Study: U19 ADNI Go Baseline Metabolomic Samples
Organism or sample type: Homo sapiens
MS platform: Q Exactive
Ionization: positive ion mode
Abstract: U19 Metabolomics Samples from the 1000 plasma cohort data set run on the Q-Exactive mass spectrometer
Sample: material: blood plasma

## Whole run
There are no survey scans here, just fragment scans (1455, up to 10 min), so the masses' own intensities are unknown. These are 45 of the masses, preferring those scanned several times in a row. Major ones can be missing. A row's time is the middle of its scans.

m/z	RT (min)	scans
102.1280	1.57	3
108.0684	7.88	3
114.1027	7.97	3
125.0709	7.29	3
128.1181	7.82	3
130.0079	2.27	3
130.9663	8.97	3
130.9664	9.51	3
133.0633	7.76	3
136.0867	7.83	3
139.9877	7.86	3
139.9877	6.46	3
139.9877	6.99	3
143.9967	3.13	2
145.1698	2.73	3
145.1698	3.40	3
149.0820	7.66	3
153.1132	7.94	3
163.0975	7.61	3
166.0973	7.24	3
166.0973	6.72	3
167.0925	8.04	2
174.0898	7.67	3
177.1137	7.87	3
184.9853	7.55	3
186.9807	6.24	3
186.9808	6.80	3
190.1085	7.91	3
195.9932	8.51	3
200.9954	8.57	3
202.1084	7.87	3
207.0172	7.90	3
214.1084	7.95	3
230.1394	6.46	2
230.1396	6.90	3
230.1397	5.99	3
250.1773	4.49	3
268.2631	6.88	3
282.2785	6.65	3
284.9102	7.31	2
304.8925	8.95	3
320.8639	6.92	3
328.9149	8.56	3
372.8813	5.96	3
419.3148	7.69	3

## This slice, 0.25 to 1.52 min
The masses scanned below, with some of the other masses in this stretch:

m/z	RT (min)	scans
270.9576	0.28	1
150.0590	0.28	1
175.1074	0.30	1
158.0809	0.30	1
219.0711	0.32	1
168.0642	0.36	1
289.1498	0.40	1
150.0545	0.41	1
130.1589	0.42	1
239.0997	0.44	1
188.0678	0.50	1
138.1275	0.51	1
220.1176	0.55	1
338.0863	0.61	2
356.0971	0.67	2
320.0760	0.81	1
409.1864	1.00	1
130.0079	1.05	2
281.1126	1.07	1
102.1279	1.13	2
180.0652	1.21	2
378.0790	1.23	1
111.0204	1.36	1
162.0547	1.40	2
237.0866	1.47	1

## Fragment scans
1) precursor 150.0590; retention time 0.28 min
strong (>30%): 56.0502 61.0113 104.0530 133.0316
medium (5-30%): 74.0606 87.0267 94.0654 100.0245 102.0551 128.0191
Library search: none. Formula: undetermined. Precursor loses NH3 to 133.0316, CH2O2 to 104.0530, CH4S to 102.0551. Small ions: 102.0551 C4H8NO2+.

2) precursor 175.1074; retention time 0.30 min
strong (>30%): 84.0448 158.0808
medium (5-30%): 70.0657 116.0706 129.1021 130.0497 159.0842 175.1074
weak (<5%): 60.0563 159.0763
Level 2: Theanine | C7H14N2O3 | [M+H]+ | CCNC(=O)CCC(N)C(=O)O Ambiguous: N-Alpha-Acetyl-Ornithine (CC(=O)NC(CCCN)C(=O)O) fits too. Compound class: Organic acids and derivatives > Carboxylic acids and derivatives.
Peak formulas, by exact mass: 175.1074 = C7H15N2O3+ precursor; 158.0808 = C7H12NO3+ (NH3 lost); 130.0497 = C5H8NO3+ (C2H7N lost); 129.1021 = C6H13N2O+ (CH2O2 lost); 84.0448 = C4H6NO+ (C3H9NO2 lost)

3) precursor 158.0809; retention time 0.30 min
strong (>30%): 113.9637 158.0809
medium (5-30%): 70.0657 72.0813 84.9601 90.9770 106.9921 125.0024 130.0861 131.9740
Comes out with scan 2, and the two masses fit one molecule, C7H14N2O3, as [M+H]+ there and [M+H-NH3]+ here. So this ion is probably C7H12NO3+.

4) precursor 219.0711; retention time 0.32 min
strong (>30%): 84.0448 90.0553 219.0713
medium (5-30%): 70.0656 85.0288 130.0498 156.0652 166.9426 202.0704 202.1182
Appears at about the same time as scan 2, and the two masses fit one molecule, C7H14N2O3, as [M+H]+ there and [M+2Na-H]+ here. From this scan alone: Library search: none. Formula: undetermined. Small ions: 90.0553 C3H8NO2+.

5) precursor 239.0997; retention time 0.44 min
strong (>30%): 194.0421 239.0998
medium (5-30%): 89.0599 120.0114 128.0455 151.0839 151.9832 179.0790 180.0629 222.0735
Likely formula C9H16N2O4 ([M+Na]+, ion C9H16N2NaO4+). (p = 0.82).
Peak formulas, by exact mass: 239.0998 = C9H16N2NaO4+ precursor; 222.0735 = C9H13NNaO4+ (NH3 lost); 194.0421 = C7H9NNaO4+ (C2H7N lost); 180.0629 = C7H11NNaO3+ (C2H5NO lost); 179.0790 = C7H12N2NaO2+ (C2H4O2 lost); 151.0839 = C6H12N2NaO+ (C3H4O3 lost); 89.0599 = C4H9O2+

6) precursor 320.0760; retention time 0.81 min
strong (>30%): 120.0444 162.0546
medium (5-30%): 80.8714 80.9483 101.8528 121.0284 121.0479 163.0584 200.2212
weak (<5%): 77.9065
Best ion formula, uncertain: C15H14NO7+. (p = 0.74).
Peak formulas, by exact mass: 162.0546 = C9H8NO2+; 121.0284 = C7H5O2+; 120.0444 = C7H6NO+

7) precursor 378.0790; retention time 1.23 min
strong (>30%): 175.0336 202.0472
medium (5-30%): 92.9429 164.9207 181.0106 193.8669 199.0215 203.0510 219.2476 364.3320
Best ion formula, uncertain: C15H17NNaO9+. (p = 0.61).
Peak formulas, by exact mass: 202.0472 = C9H9NNaO3+; 199.0215 = C6H8NaO6+; 181.0106 = C6H6NaO5+

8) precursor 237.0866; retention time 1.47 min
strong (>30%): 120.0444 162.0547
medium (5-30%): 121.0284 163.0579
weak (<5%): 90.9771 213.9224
[M+H]+ of C11H12N2O4, probably 2-[(4-acetamidobenzoyl)amino]acetic acid, CC(=O)Nc1ccc(C(=O)NCC(=O)O)cc1. (p = 0.71). Likely class: Benzene and substituted derivatives.
Chance of each structure for C11H12N2O4 [M+H]+: 71% 2-[(4-acetamidobenzoyl)amino]acetic acid, CC(=O)Nc1ccc(C(=O)NCC(=O)O)cc1; 29% other
Peak formulas, by exact mass: 162.0547 = C9H8NO2+ (*C(=O)c1ccc(NC(C)=O)cc1); 121.0284 = C7H5O2+; 120.0444 = C7H6NO+

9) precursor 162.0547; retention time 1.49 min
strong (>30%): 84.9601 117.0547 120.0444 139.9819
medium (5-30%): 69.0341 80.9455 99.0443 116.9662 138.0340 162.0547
Ion formula C9H8NO2+; adduct and structure open. Possibly formed in the source. Much of the strong signal is not assigned to this ion.

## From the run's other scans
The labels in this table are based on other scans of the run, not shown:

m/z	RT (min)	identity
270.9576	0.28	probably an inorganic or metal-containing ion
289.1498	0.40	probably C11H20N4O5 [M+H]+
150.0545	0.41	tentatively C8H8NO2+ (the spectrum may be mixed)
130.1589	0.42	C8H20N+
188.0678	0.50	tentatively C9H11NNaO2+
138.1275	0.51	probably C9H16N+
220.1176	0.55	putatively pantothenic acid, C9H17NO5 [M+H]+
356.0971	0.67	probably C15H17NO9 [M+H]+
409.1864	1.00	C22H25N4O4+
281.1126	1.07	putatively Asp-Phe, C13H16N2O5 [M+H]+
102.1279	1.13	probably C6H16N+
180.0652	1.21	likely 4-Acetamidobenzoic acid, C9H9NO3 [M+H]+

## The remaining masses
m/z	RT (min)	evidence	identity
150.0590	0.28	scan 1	unknown
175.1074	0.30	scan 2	putatively Theanine or an isomer, C7H14N2O3 [M+H]+
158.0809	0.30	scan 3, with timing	probably [M+H-NH3]+ of the molecule that gives 175.1074 (putatively Theanine or an isomer)
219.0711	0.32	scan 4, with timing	probably [M+2Na-H]+ of the molecule that gives 175.1074 (putatively Theanine or an isomer)
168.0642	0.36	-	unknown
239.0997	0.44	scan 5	probably C9H16N2O4 [M+Na]+
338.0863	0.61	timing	probably [M+H-H2O]+ of the molecule that gives 356.0971 (C15H17NO9)
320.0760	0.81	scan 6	tentatively C15H14NO7+
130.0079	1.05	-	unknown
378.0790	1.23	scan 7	tentatively C15H17NNaO9+
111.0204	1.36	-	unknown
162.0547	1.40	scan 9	probably C9H8NO2+ (the spectrum may be mixed)
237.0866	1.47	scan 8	likely 2-[(4-acetamidobenzoyl)amino]acetic acid, C11H12N2O4 [M+H]+

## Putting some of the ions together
- At 0.30 min, 3 masses probably come from one molecule, putatively Theanine or an isomer (C7H14N2O3): 175.1074 [M+H]+, 219.0711 [M+2Na-H]+ and 158.0809 [M+H-NH3]+.
- At 0.67 min, 2 masses probably come from one molecule, C15H17NO9: 356.0971 [M+H]+ and 338.0863 [M+H-H2O]+.